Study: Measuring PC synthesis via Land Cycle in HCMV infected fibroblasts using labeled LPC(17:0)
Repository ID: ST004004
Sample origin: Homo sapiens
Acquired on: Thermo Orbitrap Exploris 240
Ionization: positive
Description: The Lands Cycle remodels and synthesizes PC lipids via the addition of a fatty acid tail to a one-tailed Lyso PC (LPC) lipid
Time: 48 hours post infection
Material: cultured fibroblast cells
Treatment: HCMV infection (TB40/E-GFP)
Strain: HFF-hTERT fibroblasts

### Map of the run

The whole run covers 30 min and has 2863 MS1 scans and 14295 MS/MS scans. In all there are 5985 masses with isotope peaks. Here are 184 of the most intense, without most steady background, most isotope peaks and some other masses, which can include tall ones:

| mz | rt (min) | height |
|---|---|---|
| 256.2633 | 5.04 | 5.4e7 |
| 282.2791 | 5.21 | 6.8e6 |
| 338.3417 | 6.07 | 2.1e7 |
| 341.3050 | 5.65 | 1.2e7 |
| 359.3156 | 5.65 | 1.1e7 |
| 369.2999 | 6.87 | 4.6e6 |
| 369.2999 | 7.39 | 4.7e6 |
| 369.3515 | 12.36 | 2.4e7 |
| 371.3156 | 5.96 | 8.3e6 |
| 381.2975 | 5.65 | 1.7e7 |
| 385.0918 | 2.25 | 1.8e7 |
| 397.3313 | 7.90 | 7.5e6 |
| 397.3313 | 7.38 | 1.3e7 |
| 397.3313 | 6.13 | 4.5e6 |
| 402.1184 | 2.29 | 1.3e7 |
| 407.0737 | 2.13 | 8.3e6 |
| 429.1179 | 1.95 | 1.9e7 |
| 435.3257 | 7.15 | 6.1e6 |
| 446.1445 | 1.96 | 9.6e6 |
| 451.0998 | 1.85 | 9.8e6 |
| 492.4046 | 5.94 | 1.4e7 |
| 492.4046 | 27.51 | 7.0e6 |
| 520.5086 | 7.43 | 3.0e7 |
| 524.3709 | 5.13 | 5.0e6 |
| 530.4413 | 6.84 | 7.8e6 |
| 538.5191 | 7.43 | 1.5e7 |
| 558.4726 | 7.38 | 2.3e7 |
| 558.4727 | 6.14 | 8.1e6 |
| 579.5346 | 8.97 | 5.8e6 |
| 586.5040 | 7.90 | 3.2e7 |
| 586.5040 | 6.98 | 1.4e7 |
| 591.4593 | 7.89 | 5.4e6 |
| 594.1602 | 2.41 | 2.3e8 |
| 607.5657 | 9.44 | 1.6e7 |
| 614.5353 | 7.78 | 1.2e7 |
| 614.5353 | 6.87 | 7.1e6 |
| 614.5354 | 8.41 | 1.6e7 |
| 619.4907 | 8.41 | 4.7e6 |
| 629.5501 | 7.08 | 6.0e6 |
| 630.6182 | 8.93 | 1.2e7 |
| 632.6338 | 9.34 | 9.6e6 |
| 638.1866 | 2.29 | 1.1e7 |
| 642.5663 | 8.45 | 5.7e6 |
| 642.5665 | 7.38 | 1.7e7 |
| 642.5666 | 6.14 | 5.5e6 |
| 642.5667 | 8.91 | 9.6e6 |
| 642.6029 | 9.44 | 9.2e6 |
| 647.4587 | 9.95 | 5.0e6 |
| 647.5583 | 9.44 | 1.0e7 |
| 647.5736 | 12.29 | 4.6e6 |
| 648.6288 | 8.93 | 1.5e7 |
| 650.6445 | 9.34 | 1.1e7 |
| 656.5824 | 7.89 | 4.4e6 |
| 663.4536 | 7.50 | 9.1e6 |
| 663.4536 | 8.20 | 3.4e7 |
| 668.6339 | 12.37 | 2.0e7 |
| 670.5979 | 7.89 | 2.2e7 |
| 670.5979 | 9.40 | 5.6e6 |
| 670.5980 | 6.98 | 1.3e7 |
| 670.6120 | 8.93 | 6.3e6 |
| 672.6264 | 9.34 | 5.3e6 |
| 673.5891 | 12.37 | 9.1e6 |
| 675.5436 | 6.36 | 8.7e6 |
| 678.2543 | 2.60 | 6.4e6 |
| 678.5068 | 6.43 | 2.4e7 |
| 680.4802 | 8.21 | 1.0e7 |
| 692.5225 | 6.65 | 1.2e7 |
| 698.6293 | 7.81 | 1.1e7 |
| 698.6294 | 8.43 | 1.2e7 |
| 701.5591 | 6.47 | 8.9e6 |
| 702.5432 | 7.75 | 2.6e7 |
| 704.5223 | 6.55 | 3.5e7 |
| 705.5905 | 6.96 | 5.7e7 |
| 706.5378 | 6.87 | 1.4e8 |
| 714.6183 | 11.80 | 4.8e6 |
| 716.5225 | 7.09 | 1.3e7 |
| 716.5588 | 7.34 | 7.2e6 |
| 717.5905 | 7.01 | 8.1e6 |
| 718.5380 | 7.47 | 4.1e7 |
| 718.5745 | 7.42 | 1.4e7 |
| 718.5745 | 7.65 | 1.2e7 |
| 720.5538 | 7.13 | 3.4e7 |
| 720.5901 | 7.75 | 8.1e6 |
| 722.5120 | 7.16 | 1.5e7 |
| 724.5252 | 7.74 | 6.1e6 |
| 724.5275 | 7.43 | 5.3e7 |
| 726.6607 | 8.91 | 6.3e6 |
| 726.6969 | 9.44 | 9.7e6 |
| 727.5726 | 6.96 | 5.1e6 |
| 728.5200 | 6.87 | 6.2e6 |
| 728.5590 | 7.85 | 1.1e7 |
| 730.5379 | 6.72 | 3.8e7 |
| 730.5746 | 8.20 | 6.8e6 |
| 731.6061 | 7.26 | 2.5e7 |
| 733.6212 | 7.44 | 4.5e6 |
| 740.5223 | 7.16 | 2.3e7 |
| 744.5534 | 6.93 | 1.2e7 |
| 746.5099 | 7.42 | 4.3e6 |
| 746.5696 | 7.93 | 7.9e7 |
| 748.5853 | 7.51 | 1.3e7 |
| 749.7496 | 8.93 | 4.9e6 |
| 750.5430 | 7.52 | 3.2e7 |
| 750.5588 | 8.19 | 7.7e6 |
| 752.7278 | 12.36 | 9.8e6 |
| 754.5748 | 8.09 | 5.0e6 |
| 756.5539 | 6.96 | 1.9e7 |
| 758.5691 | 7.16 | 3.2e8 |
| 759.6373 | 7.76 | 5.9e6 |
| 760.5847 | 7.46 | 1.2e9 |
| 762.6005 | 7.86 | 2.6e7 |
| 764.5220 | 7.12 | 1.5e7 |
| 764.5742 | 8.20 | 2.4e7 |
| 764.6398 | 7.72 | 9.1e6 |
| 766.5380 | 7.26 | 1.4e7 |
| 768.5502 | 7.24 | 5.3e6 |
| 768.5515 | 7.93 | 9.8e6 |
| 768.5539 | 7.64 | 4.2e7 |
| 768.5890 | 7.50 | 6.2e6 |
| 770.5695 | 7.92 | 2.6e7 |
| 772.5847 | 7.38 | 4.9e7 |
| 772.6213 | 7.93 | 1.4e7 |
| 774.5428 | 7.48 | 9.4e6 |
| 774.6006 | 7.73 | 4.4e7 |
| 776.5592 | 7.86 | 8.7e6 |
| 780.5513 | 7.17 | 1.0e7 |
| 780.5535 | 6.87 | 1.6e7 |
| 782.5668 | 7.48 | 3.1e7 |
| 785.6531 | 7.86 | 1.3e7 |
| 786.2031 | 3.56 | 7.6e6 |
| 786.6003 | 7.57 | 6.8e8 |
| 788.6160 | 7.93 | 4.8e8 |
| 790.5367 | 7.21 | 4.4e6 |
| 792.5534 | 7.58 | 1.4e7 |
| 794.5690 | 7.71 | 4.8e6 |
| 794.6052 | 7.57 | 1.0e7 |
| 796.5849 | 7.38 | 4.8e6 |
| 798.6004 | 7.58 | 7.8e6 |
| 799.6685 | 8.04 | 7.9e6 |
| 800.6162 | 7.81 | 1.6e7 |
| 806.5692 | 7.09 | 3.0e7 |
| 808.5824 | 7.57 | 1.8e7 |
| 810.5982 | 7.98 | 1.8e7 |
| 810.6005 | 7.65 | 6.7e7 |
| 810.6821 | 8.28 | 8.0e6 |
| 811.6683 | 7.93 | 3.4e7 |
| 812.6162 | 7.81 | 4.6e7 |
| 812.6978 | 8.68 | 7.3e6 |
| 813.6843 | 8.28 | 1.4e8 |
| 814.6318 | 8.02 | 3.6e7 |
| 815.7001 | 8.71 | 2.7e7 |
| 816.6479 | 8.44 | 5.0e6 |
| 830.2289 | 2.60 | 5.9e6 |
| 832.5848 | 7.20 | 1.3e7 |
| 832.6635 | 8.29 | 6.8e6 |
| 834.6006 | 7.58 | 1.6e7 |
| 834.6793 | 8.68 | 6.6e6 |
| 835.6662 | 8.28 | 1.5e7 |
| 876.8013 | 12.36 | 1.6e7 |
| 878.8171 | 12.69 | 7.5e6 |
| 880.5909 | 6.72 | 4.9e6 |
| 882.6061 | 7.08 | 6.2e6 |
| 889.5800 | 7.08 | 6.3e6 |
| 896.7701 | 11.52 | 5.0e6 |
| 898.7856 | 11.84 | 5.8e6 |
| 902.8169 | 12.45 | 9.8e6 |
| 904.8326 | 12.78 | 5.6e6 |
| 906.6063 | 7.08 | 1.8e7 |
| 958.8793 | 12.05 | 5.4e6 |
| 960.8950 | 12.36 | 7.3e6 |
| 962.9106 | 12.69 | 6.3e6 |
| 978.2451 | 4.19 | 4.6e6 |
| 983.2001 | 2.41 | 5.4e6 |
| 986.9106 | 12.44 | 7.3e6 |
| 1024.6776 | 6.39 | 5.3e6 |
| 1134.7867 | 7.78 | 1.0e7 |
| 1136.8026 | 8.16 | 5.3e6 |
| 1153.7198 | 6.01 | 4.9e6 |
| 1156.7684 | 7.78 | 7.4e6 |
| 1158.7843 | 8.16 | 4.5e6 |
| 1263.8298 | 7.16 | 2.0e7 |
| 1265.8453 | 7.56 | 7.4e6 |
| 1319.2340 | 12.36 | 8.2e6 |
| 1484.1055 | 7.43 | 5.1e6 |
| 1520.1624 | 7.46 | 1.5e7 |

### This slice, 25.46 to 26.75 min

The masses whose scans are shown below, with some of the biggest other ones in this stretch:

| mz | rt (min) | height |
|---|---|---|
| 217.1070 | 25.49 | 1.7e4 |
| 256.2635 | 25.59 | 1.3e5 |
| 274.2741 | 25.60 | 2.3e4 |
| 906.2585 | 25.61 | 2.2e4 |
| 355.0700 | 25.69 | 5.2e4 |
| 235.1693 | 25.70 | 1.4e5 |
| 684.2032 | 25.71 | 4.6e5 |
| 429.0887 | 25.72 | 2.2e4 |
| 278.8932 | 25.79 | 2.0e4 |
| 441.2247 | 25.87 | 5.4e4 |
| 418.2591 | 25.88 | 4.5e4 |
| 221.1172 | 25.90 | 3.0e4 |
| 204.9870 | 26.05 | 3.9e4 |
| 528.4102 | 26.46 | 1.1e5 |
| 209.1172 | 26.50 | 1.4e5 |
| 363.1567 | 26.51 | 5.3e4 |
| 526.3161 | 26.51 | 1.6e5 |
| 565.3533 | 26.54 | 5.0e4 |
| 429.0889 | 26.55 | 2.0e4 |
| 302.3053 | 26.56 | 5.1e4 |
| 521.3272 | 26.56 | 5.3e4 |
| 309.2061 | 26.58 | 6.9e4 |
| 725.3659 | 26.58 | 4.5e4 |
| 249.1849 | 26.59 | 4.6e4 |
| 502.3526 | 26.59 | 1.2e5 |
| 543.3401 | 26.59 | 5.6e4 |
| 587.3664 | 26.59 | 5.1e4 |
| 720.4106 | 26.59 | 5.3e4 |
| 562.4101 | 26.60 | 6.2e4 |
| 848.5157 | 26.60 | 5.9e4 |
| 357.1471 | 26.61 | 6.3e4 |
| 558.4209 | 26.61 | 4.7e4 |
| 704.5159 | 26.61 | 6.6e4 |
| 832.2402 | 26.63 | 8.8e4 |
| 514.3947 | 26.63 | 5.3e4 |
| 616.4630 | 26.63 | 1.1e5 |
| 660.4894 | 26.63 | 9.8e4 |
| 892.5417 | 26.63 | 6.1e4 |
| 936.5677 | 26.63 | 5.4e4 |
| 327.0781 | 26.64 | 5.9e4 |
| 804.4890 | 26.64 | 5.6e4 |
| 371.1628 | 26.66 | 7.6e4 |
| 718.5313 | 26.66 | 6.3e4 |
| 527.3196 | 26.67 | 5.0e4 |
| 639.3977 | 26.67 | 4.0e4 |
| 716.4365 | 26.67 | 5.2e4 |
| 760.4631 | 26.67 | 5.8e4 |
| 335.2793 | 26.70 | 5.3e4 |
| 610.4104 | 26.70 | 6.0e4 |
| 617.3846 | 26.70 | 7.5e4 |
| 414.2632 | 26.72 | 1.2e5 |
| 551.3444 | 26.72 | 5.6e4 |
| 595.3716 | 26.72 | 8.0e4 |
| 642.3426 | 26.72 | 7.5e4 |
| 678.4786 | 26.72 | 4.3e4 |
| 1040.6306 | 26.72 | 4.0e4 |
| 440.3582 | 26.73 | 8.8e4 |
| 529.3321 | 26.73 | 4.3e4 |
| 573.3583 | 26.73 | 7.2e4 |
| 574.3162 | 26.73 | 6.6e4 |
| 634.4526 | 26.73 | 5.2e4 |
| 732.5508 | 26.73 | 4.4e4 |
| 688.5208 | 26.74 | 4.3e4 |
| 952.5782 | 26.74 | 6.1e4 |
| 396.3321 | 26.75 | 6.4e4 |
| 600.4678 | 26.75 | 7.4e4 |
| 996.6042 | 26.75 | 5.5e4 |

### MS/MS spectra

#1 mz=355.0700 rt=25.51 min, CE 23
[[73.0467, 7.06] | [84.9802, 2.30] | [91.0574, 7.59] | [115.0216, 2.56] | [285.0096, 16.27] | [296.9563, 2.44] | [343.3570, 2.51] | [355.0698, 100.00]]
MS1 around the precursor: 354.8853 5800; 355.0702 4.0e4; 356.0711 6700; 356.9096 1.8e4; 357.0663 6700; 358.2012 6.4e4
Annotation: Reads as siloxane background ion.

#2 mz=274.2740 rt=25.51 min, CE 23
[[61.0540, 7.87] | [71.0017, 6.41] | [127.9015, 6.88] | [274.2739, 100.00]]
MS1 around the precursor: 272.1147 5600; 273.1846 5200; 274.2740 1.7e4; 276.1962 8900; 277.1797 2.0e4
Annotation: Best ion formula, uncertain: C16H36NO2+.

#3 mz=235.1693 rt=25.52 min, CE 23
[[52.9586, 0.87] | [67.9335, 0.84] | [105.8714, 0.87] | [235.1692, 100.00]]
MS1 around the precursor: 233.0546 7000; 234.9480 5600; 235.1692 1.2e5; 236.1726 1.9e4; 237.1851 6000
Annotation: Best ion formula, uncertain: C15H23O2+.

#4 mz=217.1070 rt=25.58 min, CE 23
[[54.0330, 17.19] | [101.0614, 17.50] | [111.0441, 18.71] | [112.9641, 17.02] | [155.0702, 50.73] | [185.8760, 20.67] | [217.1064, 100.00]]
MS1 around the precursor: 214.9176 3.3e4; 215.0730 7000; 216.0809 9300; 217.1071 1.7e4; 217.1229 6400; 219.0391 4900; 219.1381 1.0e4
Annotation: Best ion formula, uncertain: C10H17O5+. The call may need more than this one scan.

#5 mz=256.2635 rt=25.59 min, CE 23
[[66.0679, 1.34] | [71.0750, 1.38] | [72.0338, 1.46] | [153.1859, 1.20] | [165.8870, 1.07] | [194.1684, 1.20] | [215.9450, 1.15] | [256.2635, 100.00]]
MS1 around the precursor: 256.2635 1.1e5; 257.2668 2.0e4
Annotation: Best ion formula, uncertain: C16H34NO+. A better scan would help confirm this.

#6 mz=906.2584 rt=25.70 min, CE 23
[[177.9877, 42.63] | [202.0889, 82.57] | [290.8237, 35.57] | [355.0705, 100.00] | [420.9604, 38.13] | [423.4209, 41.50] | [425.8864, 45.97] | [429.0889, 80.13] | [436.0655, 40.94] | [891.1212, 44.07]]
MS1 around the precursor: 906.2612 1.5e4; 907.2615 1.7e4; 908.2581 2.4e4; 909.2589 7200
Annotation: Reads as siloxane background ion. A better scan would help confirm this.

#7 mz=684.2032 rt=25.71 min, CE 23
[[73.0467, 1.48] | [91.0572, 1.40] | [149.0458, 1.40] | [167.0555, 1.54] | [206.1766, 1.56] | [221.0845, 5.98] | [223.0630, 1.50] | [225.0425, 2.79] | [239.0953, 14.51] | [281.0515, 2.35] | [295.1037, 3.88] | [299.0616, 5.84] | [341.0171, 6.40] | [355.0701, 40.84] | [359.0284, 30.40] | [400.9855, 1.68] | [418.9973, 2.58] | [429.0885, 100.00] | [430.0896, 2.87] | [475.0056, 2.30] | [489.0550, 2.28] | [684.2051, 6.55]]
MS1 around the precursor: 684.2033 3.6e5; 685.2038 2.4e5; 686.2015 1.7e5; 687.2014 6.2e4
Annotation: Reads as siloxane background ion.

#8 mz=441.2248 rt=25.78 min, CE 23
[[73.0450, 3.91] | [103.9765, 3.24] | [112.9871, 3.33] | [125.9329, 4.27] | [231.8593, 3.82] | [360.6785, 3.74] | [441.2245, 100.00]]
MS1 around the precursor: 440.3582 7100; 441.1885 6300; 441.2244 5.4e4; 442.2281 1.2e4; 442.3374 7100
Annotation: Best ion formula, uncertain: C24H32F3O4+.

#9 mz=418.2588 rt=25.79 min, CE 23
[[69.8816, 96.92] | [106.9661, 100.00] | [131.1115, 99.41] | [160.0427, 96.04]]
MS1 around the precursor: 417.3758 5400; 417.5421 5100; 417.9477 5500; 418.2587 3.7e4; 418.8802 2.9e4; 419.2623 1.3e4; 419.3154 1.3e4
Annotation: Best ion formula, uncertain: C24H36NO5+. This ion alone may not settle the call. Some main peaks are unassigned, so the spectrum may be mixed.

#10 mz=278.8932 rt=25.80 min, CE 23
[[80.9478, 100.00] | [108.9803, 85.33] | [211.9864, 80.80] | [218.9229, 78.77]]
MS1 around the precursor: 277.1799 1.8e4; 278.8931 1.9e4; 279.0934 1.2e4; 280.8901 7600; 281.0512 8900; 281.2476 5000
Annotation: Reads as inorganic or metal-containing ion.

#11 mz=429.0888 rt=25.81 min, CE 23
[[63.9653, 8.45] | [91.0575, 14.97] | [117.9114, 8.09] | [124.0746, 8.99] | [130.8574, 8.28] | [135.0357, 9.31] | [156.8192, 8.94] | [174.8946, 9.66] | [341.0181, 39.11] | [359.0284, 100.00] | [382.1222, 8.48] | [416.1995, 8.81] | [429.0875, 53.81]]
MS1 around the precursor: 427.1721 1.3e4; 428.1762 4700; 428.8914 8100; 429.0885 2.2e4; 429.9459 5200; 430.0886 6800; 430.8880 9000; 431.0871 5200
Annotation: Reads as siloxane background ion.

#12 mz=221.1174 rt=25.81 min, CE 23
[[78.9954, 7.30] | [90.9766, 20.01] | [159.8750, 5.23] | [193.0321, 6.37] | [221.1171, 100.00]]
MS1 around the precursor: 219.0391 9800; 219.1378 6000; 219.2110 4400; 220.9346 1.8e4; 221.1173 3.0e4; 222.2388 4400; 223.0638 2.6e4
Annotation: Best ion formula, uncertain: C13H17O3+. Possibly formed in the source.

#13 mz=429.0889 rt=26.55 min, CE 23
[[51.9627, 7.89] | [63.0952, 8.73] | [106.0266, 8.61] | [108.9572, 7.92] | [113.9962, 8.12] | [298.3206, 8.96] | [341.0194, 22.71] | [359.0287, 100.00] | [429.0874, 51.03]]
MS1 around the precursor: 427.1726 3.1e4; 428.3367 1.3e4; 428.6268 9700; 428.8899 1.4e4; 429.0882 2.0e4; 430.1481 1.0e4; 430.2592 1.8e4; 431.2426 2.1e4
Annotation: Reads as siloxane background ion. A better scan would help confirm this. The spectrum may be mixed.

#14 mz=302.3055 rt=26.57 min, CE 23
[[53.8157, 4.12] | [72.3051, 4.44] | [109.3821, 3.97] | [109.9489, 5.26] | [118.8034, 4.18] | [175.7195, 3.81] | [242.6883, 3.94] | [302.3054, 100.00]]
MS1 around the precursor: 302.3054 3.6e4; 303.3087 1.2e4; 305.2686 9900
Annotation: Best ion formula, uncertain: C18H40NO2+. A better scan would help confirm this.

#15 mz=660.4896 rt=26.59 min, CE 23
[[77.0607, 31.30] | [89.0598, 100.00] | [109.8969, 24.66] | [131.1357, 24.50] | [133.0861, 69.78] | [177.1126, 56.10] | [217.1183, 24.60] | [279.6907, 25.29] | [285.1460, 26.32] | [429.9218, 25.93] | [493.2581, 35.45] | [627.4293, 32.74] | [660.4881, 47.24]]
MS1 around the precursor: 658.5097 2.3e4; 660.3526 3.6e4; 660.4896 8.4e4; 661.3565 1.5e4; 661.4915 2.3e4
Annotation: Best ion formula, uncertain: C32H70NO12+.
Chance of each structure for C32H66O12 [M+NH4]+: CCCCCCCCCCOCCOCCOCCOCCOCCOCCOCCOCCOCCOCCOCCO: 0.35 | none of these: 0.65
Annotated peaks: 77.0607 = C3H9O2+ | 89.0598 = C4H9O2+ | 133.0861 = C6H13O3+ | 177.1126 = C8H17O4+ | 660.4881 = C32H70NO12+ (precursor)

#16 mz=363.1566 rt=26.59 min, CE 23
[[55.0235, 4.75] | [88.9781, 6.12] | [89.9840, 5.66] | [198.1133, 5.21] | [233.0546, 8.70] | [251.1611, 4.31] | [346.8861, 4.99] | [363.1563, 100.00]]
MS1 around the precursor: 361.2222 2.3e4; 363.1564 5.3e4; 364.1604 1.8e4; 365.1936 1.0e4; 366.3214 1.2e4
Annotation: Best ion formula, uncertain: C21H24NaO4+. This ion alone may not settle the call.

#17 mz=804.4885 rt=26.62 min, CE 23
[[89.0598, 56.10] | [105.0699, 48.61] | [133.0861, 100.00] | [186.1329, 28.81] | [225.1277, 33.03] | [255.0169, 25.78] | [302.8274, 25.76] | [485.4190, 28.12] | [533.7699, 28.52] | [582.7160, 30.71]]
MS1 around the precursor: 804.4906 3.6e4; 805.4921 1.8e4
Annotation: Best ion formula, uncertain: C44H70NO12+.
Annotated peaks: 105.0699 = C8H9+ | 225.1277 = C16H17O+ | 485.4190 = C29H57O5+

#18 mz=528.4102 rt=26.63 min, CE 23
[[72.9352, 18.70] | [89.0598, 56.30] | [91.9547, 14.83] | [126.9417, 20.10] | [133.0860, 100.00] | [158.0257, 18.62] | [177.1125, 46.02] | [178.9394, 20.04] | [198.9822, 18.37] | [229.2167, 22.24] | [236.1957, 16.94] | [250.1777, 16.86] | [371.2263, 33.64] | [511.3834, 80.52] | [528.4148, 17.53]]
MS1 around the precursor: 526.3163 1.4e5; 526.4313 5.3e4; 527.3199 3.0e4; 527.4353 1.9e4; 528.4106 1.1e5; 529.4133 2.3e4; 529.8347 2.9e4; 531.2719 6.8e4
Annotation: Tentatively CCCCCCCCCCOCCOCCOCCOCCOCCOCCOCCOCCO or a related isomer (C26H54O9, [M+NH4]+). Class: Organooxygen compounds.
Annotated peaks: 89.0598 = C4H9O2+ | 133.0860 = C6H13O3+ | 177.1125 = C8H17O4+ | 229.2167 = C14H29O2+ | 511.3834 = C26H55O9+ loss of NH3 | 528.4148 = C26H58NO9+ (precursor)

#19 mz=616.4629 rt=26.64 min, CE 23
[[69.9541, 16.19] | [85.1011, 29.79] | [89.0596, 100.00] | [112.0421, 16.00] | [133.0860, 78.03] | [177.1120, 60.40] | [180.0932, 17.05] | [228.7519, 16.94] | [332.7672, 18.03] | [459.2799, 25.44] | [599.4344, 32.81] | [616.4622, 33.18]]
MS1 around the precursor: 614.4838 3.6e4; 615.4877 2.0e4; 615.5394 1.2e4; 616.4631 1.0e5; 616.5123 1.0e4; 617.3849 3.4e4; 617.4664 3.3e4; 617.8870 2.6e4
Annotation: Tentatively CCCCCCCCCCOCCOCCOCCOCCOCCOCCOCCOCCOCCOCCO or a related isomer (C30H62O11, [M+NH4]+). Class: Organooxygen compounds.
Chance of each structure for C30H62O11 [M+NH4]+: CCCCCCCCCCOCCOCCOCCOCCOCCOCCOCCOCCOCCOCCO: 0.33 | none of these: 0.67
Annotated peaks: 85.1011 = C6H13+ | 89.0596 = C4H9O2+ | 133.0860 = C6H13O3+ | 177.1120 = C8H17O4+ | 180.0932 = C14H12+• | 459.2799 = C20H43O11+ loss of C10H23N | 616.4622 = C30H66NO11+ (precursor)

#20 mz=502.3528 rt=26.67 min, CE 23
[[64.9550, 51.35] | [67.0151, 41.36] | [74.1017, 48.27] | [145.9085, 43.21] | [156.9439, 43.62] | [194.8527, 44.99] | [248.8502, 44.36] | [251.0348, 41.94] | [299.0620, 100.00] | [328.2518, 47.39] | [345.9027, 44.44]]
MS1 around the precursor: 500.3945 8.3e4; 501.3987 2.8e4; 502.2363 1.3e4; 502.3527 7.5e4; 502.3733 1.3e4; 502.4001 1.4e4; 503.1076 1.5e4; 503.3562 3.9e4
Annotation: Reads as siloxane background ion. A better scan would help confirm this.

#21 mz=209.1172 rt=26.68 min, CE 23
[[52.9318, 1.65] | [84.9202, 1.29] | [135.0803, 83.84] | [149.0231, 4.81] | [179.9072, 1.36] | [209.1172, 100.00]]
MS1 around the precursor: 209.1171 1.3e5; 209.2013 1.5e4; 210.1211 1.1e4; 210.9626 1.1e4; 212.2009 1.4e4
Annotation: Ion C12H17O3+, likely [M+H]+ of C12H16O3; structure open.
Annotated peaks: 135.0803 = C9H11O+ loss of C3H6O2 | 209.1172 = C12H17O3+ (precursor)

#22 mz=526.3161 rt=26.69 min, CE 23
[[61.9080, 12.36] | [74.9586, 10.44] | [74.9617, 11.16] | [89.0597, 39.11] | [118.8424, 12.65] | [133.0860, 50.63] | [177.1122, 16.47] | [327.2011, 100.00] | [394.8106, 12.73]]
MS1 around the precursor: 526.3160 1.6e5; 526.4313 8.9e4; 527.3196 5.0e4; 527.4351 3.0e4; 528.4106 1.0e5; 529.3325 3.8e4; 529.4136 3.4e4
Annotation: No formula scored well. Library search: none.

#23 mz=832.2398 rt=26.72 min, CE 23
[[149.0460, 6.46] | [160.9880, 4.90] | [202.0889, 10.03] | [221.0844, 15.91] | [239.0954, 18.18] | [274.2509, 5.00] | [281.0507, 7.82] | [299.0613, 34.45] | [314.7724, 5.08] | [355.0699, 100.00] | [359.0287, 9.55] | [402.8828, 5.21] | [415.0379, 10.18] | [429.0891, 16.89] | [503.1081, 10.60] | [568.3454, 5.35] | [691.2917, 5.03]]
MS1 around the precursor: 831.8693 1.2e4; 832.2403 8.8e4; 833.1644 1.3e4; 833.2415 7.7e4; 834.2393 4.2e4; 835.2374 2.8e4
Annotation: Reads as siloxane background ion.

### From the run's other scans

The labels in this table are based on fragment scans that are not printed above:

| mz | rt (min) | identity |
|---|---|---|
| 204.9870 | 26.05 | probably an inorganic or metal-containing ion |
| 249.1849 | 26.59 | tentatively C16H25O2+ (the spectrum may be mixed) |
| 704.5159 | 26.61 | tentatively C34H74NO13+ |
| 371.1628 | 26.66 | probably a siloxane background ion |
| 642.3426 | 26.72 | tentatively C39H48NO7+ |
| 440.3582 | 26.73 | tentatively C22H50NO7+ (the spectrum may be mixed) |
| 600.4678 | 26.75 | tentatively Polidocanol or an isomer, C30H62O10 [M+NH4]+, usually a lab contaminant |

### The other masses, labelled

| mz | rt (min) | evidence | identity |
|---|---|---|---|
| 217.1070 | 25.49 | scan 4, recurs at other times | tentatively C10H17O5+ (perhaps background, or a peak's tail) |
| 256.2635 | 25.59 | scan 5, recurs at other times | tentatively C16H34NO+ (perhaps background, or a peak's tail) |
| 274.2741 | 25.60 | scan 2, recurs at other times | tentatively C16H36NO2+ (perhaps background, or a peak's tail) |
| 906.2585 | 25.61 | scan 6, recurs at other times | probably a siloxane background ion (perhaps background, or a peak's tail) |
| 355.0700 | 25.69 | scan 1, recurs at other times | probably a siloxane background ion (perhaps background, or a peak's tail) |
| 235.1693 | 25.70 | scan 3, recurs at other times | tentatively C15H23O2+ (perhaps background, or a peak's tail) |
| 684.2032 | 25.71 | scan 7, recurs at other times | probably a siloxane background ion (perhaps background, or a peak's tail) |
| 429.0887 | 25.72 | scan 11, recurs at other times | probably a siloxane background ion (perhaps background, or a peak's tail) |
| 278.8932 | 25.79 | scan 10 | probably an inorganic or metal-containing ion |
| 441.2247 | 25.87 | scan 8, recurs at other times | tentatively C24H32F3O4+ (perhaps background, or a peak's tail) |
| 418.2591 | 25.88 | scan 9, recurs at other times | tentatively C24H36NO5+ (the spectrum may be mixed) (perhaps background, or a peak's tail) |
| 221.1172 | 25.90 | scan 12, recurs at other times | tentatively C13H17O3+ (perhaps background, or a peak's tail) |
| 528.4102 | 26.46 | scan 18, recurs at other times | tentatively CCCCCCCCCCOCCOCCOCCOCCOCCOCCOCCOCCO or an isomer, C26H54O9 [M+NH4]+, usually a lab contaminant (perhaps background, or a peak's tail) |
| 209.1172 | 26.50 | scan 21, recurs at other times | probably C12H16O3 [M+H]+ (perhaps background, or a peak's tail) |
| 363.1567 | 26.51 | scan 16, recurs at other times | tentatively C21H24NaO4+ (perhaps background, or a peak's tail) |
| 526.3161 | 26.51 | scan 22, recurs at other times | unknown (perhaps background, or a peak's tail) |
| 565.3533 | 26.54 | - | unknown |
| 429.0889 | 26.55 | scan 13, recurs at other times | probably a siloxane background ion (perhaps background, or a peak's tail) |
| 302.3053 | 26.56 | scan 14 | tentatively C18H40NO2+ |
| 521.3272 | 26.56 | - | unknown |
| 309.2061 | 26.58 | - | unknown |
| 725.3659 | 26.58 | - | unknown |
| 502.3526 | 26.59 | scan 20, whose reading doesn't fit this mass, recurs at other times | unknown (perhaps background, or a peak's tail) |
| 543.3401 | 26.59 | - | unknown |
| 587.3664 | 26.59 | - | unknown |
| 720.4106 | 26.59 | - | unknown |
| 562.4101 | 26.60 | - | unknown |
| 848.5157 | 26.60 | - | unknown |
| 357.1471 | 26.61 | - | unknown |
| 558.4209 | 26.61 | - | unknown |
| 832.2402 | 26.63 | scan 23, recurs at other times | probably a siloxane background ion (perhaps background, or a peak's tail) |
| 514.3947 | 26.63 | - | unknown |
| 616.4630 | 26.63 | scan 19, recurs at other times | tentatively CCCCCCCCCCOCCOCCOCCOCCOCCOCCOCCOCCOCCOCCO or an isomer, C30H62O11 [M+NH4]+, usually a lab contaminant (perhaps background, or a peak's tail) |
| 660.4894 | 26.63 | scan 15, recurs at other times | tentatively C32H70NO12+ (perhaps background, or a peak's tail) |
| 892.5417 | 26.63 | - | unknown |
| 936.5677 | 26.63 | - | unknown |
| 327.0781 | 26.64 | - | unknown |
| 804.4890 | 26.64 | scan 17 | tentatively C44H70NO12+ |
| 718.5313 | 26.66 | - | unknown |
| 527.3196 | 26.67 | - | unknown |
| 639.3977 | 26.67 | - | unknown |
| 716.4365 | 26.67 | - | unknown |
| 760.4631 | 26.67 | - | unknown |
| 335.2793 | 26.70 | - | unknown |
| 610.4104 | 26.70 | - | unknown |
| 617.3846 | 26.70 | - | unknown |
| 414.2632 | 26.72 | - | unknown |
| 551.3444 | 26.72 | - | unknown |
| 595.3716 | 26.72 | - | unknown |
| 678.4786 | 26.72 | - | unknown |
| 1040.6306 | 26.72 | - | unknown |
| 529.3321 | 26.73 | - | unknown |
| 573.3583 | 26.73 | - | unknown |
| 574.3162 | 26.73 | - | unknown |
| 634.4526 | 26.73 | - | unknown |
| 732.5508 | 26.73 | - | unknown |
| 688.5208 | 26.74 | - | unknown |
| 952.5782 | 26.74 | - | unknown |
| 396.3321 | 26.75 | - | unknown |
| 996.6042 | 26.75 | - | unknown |